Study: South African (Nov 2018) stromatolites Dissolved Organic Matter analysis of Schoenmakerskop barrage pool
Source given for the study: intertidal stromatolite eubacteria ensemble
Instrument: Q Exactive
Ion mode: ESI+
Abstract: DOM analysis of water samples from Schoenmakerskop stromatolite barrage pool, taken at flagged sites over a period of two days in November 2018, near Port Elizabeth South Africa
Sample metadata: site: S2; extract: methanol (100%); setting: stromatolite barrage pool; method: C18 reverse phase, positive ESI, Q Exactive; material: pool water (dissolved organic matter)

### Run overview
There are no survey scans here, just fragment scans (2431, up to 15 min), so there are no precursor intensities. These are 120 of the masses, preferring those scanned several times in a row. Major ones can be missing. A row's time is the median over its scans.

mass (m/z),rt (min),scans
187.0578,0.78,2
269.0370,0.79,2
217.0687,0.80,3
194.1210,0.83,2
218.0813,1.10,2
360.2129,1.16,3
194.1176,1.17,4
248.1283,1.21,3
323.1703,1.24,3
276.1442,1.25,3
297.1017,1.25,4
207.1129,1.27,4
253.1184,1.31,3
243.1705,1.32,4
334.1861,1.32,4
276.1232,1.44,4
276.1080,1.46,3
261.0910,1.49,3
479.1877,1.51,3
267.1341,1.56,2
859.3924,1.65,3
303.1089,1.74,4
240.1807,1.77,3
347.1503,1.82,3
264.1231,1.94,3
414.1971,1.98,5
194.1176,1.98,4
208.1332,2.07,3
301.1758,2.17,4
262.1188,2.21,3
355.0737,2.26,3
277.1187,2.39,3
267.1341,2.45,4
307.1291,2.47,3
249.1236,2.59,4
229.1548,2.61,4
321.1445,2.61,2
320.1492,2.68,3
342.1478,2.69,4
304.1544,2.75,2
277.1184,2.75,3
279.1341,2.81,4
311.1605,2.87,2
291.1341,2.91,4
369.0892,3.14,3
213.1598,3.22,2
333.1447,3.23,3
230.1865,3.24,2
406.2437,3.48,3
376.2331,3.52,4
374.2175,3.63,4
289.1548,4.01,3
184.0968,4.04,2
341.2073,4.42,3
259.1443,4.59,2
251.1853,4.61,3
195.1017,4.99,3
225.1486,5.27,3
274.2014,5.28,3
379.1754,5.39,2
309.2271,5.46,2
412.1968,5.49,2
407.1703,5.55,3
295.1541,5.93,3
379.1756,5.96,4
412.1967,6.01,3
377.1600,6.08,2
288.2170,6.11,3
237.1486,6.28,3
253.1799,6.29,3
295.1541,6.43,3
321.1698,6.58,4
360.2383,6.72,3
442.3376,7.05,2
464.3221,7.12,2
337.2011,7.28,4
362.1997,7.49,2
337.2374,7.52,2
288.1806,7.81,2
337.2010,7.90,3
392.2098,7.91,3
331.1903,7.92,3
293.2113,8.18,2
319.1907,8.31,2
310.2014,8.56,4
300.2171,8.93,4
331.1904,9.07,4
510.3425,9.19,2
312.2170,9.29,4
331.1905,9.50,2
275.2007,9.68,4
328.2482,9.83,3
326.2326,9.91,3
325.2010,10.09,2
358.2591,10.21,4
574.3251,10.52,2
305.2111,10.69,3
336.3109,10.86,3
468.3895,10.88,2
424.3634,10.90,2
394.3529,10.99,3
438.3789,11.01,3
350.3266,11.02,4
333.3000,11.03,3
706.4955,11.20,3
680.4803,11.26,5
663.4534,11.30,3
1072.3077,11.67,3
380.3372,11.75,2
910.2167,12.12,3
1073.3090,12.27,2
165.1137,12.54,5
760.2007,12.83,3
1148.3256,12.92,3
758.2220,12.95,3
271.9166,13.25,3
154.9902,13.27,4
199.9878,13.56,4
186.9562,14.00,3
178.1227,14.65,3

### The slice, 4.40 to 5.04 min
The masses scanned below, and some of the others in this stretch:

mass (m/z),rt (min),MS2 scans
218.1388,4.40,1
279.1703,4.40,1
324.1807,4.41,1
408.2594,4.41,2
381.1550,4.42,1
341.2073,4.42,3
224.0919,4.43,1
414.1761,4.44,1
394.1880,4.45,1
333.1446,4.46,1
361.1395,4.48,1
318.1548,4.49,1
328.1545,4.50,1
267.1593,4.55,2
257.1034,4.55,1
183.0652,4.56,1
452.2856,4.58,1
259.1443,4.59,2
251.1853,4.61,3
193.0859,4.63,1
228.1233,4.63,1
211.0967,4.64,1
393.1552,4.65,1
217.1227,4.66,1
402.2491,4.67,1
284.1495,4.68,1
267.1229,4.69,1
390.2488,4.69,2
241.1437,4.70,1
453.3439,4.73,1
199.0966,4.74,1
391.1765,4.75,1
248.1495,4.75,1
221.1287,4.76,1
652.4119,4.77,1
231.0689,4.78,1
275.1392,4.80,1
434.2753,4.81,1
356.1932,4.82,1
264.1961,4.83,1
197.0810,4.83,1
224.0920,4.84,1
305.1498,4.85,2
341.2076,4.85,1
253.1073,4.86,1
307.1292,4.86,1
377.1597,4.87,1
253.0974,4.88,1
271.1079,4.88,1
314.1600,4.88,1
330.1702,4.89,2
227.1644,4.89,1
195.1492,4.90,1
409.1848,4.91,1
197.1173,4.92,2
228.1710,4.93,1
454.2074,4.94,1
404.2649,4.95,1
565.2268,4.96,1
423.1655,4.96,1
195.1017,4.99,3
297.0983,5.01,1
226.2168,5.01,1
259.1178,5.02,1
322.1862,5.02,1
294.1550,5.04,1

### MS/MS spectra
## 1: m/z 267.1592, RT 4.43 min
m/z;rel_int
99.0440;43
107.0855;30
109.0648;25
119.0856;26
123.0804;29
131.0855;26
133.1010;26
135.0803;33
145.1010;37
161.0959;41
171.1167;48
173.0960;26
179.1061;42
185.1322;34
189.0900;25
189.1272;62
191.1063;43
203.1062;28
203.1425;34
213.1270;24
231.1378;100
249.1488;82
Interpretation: Composition C15H23O4+; not identified further. (p = 1.00).
Assigned peaks: 249.1488: C15H21O3+ | 231.1378: C15H19O2+ | 213.1270: C15H17O+ | 203.1425: C14H19O+ | 203.1062: C13H15O2+ | 191.1063: C12H15O2+ | 189.1272: C13H17O+ | 189.0900: C12H13O2+ | 185.1322: C14H17+ | 179.1061: C11H15O2+ | 173.0960: C12H13O+ | 171.1167: C13H15+ | 161.0959: C11H13O+ | 145.1010: C11H13+ | 135.0803: C9H11O+ | 133.1010: C10H13+ | 131.0855: C10H11+ | 123.0804: C8H11O+ | 119.0856: C9H11+ | 109.0648: C7H9O+ | 107.0855: C8H11+ | 99.0440: C5H7O2+

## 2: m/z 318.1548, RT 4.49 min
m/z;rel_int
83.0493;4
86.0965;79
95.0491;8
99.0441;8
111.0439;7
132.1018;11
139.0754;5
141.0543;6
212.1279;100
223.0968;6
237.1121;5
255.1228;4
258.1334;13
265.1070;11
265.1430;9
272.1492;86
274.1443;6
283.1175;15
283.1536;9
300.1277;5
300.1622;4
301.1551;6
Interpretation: Composition C14H24NO7+; not identified further. (p = 1.00). Likely class: Carboxylic acids and derivatives.
Assigned peaks: 283.1175: C14H19O6+ | 272.1492: C13H22NO5+ | 265.1070: C14H17O5+ | 258.1334: C12H20NO5+ | 255.1228: C13H19O5+ | 237.1121: C13H17O4+ | 223.0968: C12H15O4+ | 212.1279: C11H18NO3+ | 141.0543: C7H9O3+ | 139.0754: C8H11O2+ | 132.1018: C6H14NO2+ | 111.0439: C6H7O2+ | 99.0441: C5H7O2+ | 95.0491: C6H7O+ | 86.0965: C5H12N+ | 83.0493: C5H7O+

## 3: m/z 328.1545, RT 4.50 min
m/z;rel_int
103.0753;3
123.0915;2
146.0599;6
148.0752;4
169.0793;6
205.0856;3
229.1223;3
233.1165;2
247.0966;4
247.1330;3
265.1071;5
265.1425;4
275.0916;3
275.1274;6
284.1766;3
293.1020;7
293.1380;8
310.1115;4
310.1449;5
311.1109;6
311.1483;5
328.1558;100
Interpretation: Ion C19H22NO4+, likely [M+H]+ of C19H21NO4; structure open. A better scan would help confirm this. (p = 0.75).
Assigned peaks: 328.1558: precursor | 275.1274: C16H19O4+ | 247.1330: C15H19O3+ | 247.0966: C14H15O4+ | 233.1165: C14H17O3+ | 229.1223: C15H17O2+ | 205.0856: C12H13O3+ | 148.0752: C9H10NO+ | 146.0599: C9H8NO+ | 103.0753: C5H11O2+

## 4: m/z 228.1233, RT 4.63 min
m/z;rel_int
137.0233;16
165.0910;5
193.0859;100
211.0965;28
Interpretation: Composition C11H18NO4+; not identified further. (p = 1.00).
Assigned peaks: 211.0965: C11H15O4+ | 193.0859: C11H13O3+ | 165.0910: C10H13O2+

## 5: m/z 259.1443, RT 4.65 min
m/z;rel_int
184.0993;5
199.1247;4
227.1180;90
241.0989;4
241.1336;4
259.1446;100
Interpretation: Ion C15H19N2O2+, likely [M+H]+ of C15H18N2O2; structure open. (p = 0.82).
Assigned peaks: 259.1446: precursor | 241.1336: C15H17N2O+ | 227.1180: C14H15N2O+

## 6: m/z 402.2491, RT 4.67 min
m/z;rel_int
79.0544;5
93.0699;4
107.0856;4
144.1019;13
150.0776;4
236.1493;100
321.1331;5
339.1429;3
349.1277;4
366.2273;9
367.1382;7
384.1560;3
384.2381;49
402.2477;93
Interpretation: Best formula C20H35NO7 as [M+H]+; not identified further.
Assigned peaks: 402.2477: precursor | 384.2381: C20H34NO6+ | 366.2273: C20H32NO5+ | 236.1493: C10H22NO5+ | 144.1019: C7H14NO2+ | 107.0856: C8H11+ | 93.0699: C7H9+ | 79.0544: C6H7+

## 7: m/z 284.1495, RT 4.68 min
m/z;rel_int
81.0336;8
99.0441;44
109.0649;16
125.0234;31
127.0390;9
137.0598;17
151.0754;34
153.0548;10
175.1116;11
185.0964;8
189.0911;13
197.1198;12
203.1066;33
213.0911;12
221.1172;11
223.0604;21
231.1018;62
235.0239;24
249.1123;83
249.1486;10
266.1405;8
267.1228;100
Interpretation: Composition C14H22NO5+; not identified further. (p = 1.00).
Assigned peaks: 267.1228: C14H19O5+ | 249.1123: C14H17O4+ | 231.1018: C14H15O3+ | 221.1172: C13H17O3+ | 213.0911: C14H13O2+ | 203.1066: C13H15O2+ | 189.0911: C12H13O2+ | 185.0964: C13H13O+ | 175.1116: C12H15O+ | 153.0548: C8H9O3+ | 151.0754: C9H11O2+ | 137.0598: C8H9O2+ | 127.0390: C6H7O3+ | 125.0234: C6H5O3+ | 109.0649: C7H9O+ | 99.0441: C5H7O2+ | 81.0336: C5H5O+

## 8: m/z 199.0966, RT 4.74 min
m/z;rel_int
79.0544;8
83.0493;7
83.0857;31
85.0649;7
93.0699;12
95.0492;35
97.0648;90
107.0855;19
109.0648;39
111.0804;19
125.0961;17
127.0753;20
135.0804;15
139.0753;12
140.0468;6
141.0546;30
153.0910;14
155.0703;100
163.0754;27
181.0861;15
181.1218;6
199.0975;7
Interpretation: Composition C10H15O4+; not identified further. (p = 1.00).
Assigned peaks: 199.0975: precursor | 181.0861: C10H13O3+ | 163.0754: C10H11O2+ | 155.0703: C8H11O3+ | 153.0910: C9H13O2+ | 141.0546: C7H9O3+ | 139.0753: C8H11O2+ | 135.0804: C9H11O+ | 127.0753: C7H11O2+ | 125.0961: C8H13O+ | 111.0804: C7H11O+ | 109.0648: C7H9O+ | 107.0855: C8H11+ | 97.0648: C6H9O+ | 95.0492: C6H7O+ | 93.0699: C7H9+ | 85.0649: C5H9O+ | 83.0857: C6H11+ | 83.0493: C5H7O+ | 79.0544: C6H7+

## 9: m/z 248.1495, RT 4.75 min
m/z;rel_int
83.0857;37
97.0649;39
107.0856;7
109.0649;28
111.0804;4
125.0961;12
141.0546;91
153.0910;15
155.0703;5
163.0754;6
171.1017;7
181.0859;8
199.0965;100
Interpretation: Ion C11H22NO5+, likely [M+NH4]+ of C11H18O5; structure open. (p = 0.99).
Assigned peaks: 199.0965: C10H15O4+ | 181.0859: C10H13O3+ | 171.1017: C9H15O3+ | 163.0754: C10H11O2+ | 155.0703: C8H11O3+ | 153.0910: C9H13O2+ | 125.0961: C8H13O+ | 109.0649: C7H9O+ | 107.0856: C8H11+ | 97.0649: C6H9O+ | 83.0857: C6H11+

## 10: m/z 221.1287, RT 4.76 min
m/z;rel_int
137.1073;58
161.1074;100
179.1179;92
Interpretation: Ion C12H17N2O2+, likely [M+H]+ of C12H16N2O2; structure open. (p = 1.00). Likely class: Benzene and substituted derivatives.
Assigned peaks: 179.1179: C10H15N2O+ | 161.1074: C10H13N2+ | 137.1073: C8H13N2+

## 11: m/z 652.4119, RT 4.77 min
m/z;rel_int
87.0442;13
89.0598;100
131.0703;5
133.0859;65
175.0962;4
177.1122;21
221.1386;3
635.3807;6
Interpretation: [M+NH4]+ of C28H58O15. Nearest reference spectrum HO-PEG14-OH, OCCOCCOCCOCCOCCOCCOCCOCCOCCOCCOCCOCCOCCOCCO; the fit is partial, so an isomer is as likely.
Assigned peaks: 221.1386: C10H21O5+ | 177.1122: C8H17O4+ | 175.0962: C8H15O4+ | 133.0859: C6H13O3+ | 131.0703: C6H11O3+ | 89.0598: C4H9O2+ | 87.0442: C4H7O2+

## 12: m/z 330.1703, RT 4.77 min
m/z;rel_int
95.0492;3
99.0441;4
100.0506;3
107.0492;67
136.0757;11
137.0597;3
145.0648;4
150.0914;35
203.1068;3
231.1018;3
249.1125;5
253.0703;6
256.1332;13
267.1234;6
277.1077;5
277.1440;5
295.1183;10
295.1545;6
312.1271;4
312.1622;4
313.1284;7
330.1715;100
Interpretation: Ion formula probably C19H24NO4+. (p = 0.82).
Assigned peaks: 330.1715: precursor | 277.1440: C16H21O4+ | 256.1332: C16H18NO2+ | 249.1125: C14H17O4+ | 231.1018: C14H15O3+ | 150.0914: C9H12NO+ | 145.0648: C10H9O+ | 137.0597: C8H9O2+ | 136.0757: C8H10NO+ | 107.0492: C7H7O+ | 99.0441: C5H7O2+ | 95.0492: C6H7O+

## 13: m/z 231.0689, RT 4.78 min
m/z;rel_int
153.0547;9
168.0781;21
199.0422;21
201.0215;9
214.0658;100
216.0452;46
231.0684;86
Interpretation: Ion C10H15O4S+, likely [M+H]+ of C10H14O4S; structure open. (p = 0.99). Likely class: Benzene and substituted derivatives.
Possible structures for C10H14O4S [M+H]+ (probability): 1,2,3-trimethoxy-5-methylsulfinylbenzene, COc1cc(S(C)=O)cc(OC)c1OC (14%) | COc1cc(OC)c([S+](C)[O-])cc1OC (in silico) (9%) | COc1cc([S+](C)[O-])c(C)c(O)c1OC (in silico) (3%) | other (74%)
Assigned peaks: 231.0684: precursor | 216.0452: C9H12O4S+• | 214.0658: C10H14O3S+• | 201.0215: C8H9O4S+ | 199.0422: C9H11O3S+ | 168.0781: C9H12O3+• | 153.0547: C8H9O3+

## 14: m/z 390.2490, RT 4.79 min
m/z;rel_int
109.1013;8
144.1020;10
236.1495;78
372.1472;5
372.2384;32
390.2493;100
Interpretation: Ion formula probably C19H36NO7+. (p = 0.59).
Assigned peaks: 390.2493: precursor | 372.2384: C19H34NO6+ | 236.1495: C10H22NO5+ | 144.1020: C7H14NO2+ | 109.1013: C8H13+

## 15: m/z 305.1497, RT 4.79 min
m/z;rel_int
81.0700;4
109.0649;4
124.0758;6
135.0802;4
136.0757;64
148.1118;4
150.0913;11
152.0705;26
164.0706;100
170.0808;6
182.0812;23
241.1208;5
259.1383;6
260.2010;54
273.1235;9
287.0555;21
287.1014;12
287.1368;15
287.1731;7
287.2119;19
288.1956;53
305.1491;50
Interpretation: Composition C16H21N2O4+; not identified further. (p = 0.99).
Assigned peaks: 305.1491: precursor | 273.1235: C15H17N2O3+ | 182.0812: C9H12NO3+ | 170.0808: C8H12NO3+ | 164.0706: C9H10NO2+ | 152.0705: C8H10NO2+ | 150.0913: C9H12NO+ | 148.1118: C10H14N+ | 136.0757: C8H10NO+ | 135.0802: C9H11O+ | 124.0758: C7H10NO+ | 109.0649: C7H9O+ | 81.0700: C6H9+

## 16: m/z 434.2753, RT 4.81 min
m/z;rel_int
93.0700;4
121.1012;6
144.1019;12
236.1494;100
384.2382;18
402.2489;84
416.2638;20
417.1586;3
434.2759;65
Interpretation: Composition C21H40NO8+; not identified further. (p = 0.97).
Assigned peaks: 434.2759: precursor | 416.2638: C21H38NO7+ | 402.2489: C20H36NO7+ | 384.2382: C20H34NO6+ | 236.1494: C10H22NO5+ | 144.1019: C7H14NO2+

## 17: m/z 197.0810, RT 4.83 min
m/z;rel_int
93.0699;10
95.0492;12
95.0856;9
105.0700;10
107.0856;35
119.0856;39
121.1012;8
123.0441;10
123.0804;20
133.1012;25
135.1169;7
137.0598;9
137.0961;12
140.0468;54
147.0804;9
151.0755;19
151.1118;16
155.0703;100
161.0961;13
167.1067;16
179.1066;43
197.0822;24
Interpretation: Ion C10H13O4+, likely [M+H]+ of C10H12O4; structure open. (p = 0.97).
Possible structures for C10H12O4 [M+H]+ (probability): 3',5'-Dimethoxy-4'-hydroxyacetophenone, COc1cc(C(C)=O)cc(OC)c1O (15%) | 1-(3-hydroxy-4,5-dimethoxyphenyl)ethanone, COc1cc(C(C)=O)cc(O)c1OC (4%) | other (81%)
Assigned peaks: 197.0822: precursor | 155.0703: C8H11O3+ | 151.0755: C9H11O2+ | 140.0468: C7H8O3+• | 137.0598: C8H9O2+ | 123.0804: C8H11O+ | 123.0441: C7H7O2+ | 119.0856: C9H11+ | 107.0856: C8H11+ | 105.0700: C8H9+ | 95.0856: C7H11+ | 95.0492: C6H7O+ | 93.0699: C7H9+

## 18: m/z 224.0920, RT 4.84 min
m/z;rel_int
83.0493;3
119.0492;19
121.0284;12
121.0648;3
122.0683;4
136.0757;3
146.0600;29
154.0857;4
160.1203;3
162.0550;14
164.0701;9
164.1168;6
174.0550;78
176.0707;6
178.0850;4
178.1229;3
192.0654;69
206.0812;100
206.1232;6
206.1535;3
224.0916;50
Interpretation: Ion C11H14NO4+, likely [M+H]+ of C11H13NO4; structure open. (p = 0.94).
Possible structures for C11H13NO4 [M+H]+ (probability): COC(=O)C1=CNC2OCC3(O)C=CC1C23 (23%) | COC(=O)C(CO)N=Cc1ccc(O)cc1 (9%) | COC(=O)C(CO)N=Cc1ccccc1O (5%) | other (63%)
Assigned peaks: 224.0916: precursor | 206.0812: C11H12NO3+ | 192.0654: C10H10NO3+ | 176.0707: C10H10NO2+ | 174.0550: C10H8NO2+ | 164.0701: C9H10NO2+ | 162.0550: C9H8NO2+ | 146.0600: C9H8NO+ | 121.0284: C7H5O2+ | 119.0492: C8H7O+

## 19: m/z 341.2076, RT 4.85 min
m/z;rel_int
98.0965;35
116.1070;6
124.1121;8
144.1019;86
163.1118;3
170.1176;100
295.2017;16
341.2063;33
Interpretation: [M+H]+ of C17H28N2O5: Perindoprilat, CCCC(NC(C)C(=O)N1C(C(=O)O)CC2CCCCC21)C(=O)O, or an isomer much like it. (p = 0.97). Likely class: Carboxylic acids and derivatives.
Assigned peaks: 341.2063: precursor | 295.2017: C16H27N2O3+ | 170.1176: C9H16NO2+ | 144.1019: C7H14NO2+ | 124.1121: C8H14N+ | 116.1070: C6H14NO+ | 98.0965: C6H12N+

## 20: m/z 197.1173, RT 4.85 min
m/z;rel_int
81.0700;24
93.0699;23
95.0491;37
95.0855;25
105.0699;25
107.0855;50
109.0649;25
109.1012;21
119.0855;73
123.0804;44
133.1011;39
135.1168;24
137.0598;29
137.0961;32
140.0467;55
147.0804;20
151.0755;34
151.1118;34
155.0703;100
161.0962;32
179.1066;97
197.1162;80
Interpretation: Composition C11H17O3+; not identified further. (p = 1.00).
Assigned peaks: 197.1162: precursor | 179.1066: C11H15O2+ | 161.0962: C11H13O+ | 155.0703: C8H11O3+ | 151.1118: C10H15O+ | 151.0755: C9H11O2+ | 147.0804: C10H11O+ | 140.0467: C7H8O3+• | 137.0961: C9H13O+ | 137.0598: C8H9O2+ | 135.1168: C10H15+ | 133.1011: C10H13+ | 123.0804: C8H11O+ | 119.0855: C9H11+ | 109.1012: C8H13+ | 109.0649: C7H9O+ | 107.0855: C8H11+ | 105.0699: C8H9+ | 95.0855: C7H11+ | 95.0491: C6H7O+ | 93.0699: C7H9+ | 81.0700: C6H9+

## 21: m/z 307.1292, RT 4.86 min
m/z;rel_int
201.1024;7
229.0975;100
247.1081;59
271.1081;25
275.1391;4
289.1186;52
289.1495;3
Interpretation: Ion C15H19N2O5+, likely [M+H]+ of C15H18N2O5; structure open. (p = 0.82).
Assigned peaks: 289.1186: C15H17N2O4+ | 271.1081: C15H15N2O3+ | 247.1081: C13H15N2O3+ | 229.0975: C13H13N2O2+ | 201.1024: C12H13N2O+

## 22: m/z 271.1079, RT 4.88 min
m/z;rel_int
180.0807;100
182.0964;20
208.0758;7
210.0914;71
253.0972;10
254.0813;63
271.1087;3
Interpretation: Putatively 10,11-Dihydro-10,11-dihydroxycarbamazepine (C15H14N2O3, [M+H]+): NC(=O)N1c2ccccc2C(O)C(O)c2ccccc21 Regioisomers cannot be ruled out by MS2. Compound class: Benzazepines.
Assigned peaks: 271.1087: precursor | 254.0813: C15H12NO3+ | 253.0972: C15H13N2O2+ | 210.0914: C14H12NO+ | 208.0758: C14H10NO+ | 182.0964: C13H12N+ | 180.0807: C13H10N+

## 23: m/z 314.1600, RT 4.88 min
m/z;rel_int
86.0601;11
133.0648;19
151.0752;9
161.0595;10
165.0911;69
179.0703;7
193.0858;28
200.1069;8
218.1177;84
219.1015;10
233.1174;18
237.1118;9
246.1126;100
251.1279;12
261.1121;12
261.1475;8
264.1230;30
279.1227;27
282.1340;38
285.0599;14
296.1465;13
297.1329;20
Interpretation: Composition C15H24NO6+; not identified further. (p = 0.99).
Assigned peaks: 297.1329: C15H21O6+ | 282.1340: C14H20NO5+ | 279.1227: C15H19O5+ | 264.1230: C14H18NO4+ | 261.1121: C15H17O4+ | 251.1279: C14H19O4+ | 246.1126: C14H16NO3+ | 237.1118: C13H17O4+ | 233.1174: C14H17O3+ | 219.1015: C13H15O3+ | 218.1177: C13H16NO2+ | 200.1069: C13H14NO+ | 193.0858: C11H13O3+ | 179.0703: C10H11O3+ | 165.0911: C10H13O2+ | 161.0595: C10H9O2+ | 151.0752: C9H11O2+ | 133.0648: C9H9O+ | 86.0601: C4H8NO+

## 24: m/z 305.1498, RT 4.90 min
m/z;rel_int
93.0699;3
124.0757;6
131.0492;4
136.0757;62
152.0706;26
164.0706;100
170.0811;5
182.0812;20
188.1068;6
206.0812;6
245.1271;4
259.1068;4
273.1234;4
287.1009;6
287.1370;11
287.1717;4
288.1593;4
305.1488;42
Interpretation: Composition C16H21N2O4+; not identified further. (p = 1.00). Likely class: Pyridines and derivatives.
Assigned peaks: 305.1488: precursor | 273.1234: C15H17N2O3+ | 206.0812: C11H12NO3+ | 188.1068: C12H14NO+ | 182.0812: C9H12NO3+ | 170.0811: C8H12NO3+ | 164.0706: C9H10NO2+ | 152.0706: C8H10NO2+ | 136.0757: C8H10NO+ | 131.0492: C9H7O+ | 124.0757: C7H10NO+

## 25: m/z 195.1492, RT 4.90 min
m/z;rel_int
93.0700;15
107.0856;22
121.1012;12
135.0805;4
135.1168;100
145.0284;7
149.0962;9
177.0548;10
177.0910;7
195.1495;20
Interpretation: Composition C11H19N2O+; not identified further. (p = 1.00).
Assigned peaks: 195.1495: precursor | 149.0962: C10H13O+ | 135.1168: C10H15+ | 107.0856: C8H11+ | 93.0700: C7H9+

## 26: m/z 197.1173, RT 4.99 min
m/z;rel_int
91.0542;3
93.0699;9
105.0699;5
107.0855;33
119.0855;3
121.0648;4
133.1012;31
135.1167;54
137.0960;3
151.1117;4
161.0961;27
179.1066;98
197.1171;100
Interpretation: [M+H]+ of Loliolide (C11H16O3); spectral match. C12=CC(=O)OC1(C)CC(O)CC2(C)C. Class: Organoheterocyclic compounds / Benzofurans.
Assigned peaks: 197.1171: precursor | 179.1066: C11H15O2+ | 161.0961: C11H13O+ | 151.1117: C10H15O+ | 137.0960: C9H13O+ | 135.1167: C10H15+ | 133.1012: C10H13+ | 121.0648: C8H9O+ | 119.0855: C9H11+ | 107.0855: C8H11+ | 105.0699: C8H9+ | 93.0699: C7H9+ | 91.0542: C7H7+

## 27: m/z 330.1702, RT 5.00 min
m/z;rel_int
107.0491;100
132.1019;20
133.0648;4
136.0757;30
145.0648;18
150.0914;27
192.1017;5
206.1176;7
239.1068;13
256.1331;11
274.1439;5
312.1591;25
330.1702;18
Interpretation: Ion C19H24NO4+, likely [M+H]+ of C19H23NO4; structure open. (p = 0.96). Likely class: Benzene and substituted derivatives.
Possible structures for C19H23NO4 [M+H]+ (probability): CCC(=O)NC(Cc1ccc(O)cc1)C(O)Cc1ccc(O)cc1 (in silico) (10%) | other (90%)
Assigned peaks: 330.1702: precursor | 312.1591: C19H22NO3+ | 274.1439: C16H20NO3+ | 256.1331: C16H18NO2+ | 239.1068: C16H15O2+ | 206.1176: C12H16NO2+ | 192.1017: C11H14NO2+ | 150.0914: C9H12NO+ | 145.0648: C10H9O+ | 136.0757: C8H10NO+ | 133.0648: C9H9O+ | 132.1019: C6H14NO2+ | 107.0491: C7H7O+

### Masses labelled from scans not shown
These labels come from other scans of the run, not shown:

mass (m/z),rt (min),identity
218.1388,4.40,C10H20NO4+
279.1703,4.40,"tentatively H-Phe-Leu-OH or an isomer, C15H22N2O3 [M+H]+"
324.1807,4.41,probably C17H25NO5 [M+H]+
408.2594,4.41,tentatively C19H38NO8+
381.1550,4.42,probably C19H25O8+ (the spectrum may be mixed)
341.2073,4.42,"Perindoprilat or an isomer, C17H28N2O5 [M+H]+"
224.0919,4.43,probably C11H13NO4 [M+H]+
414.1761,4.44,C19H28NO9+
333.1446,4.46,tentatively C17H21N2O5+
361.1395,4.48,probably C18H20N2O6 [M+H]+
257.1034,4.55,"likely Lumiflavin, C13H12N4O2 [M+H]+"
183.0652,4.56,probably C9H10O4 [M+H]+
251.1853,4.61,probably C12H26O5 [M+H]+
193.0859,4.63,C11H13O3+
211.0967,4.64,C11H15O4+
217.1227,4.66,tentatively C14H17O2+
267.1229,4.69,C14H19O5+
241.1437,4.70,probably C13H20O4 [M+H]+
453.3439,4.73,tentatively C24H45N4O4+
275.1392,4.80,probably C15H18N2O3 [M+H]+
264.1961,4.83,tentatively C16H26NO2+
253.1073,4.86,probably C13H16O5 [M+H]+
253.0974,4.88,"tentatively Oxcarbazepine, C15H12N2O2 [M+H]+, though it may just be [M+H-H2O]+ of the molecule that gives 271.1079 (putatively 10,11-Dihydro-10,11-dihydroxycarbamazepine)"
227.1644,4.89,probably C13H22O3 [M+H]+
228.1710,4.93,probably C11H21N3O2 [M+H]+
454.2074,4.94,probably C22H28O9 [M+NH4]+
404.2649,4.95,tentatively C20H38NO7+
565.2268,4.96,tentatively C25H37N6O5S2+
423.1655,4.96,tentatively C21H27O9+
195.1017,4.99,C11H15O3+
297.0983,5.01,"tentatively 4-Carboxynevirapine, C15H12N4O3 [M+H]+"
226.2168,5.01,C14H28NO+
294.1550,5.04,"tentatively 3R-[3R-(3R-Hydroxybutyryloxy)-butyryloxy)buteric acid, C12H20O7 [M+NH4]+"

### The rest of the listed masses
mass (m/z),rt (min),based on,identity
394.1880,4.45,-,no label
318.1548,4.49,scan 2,C14H24NO7+
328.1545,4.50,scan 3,probably C19H21NO4 [M+H]+
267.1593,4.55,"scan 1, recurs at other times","C15H23O4+ (perhaps background, or a peak's tail)"
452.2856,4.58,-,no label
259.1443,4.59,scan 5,probably C15H18N2O2 [M+H]+
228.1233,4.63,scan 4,C11H18NO4+
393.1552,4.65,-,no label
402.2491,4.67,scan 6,probably C20H35NO7 [M+H]+
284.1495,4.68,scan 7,C14H22NO5+
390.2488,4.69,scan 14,tentatively C19H36NO7+
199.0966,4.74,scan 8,C10H15O4+
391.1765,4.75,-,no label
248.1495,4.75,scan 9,probably C11H18O5 [M+NH4]+
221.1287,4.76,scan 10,probably C12H16N2O2 [M+H]+
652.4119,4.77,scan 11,"tentatively HO-PEG14-OH or an isomer, C28H58O15 [M+NH4]+, usually a lab contaminant"
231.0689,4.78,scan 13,probably C10H14O4S [M+H]+
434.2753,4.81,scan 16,C21H40NO8+
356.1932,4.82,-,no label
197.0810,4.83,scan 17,probably C10H12O4 [M+H]+
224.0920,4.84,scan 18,probably C11H13NO4 [M+H]+
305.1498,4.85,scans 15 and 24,C16H21N2O4+
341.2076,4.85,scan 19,"Perindoprilat or an isomer, C17H28N2O5 [M+H]+"
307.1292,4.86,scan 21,probably C15H18N2O5 [M+H]+
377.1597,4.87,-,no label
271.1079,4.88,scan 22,"putatively 10,11-Dihydro-10,11-dihydroxycarbamazepine, C15H14N2O3 [M+H]+"
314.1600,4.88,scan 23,C15H24NO6+
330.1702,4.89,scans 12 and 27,probably C19H23NO4 [M+H]+
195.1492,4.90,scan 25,C11H19N2O+
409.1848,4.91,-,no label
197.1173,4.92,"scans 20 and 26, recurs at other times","putatively Loliolide, C11H16O3 [M+H]+ (perhaps background, or a peak's tail)"
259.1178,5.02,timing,probably [M+H-H2O]+ of the molecule that gives 294.1550 (C12H20O7)
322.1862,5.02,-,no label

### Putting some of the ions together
- At 5.04 min, 2 masses probably come from one molecule, tentatively 3R-[3R-(3R-Hydroxybutyryloxy)-butyryloxy)buteric acid (C12H20O7): 294.1550 [M+NH4]+ and 259.1178 [M+H-H2O]+.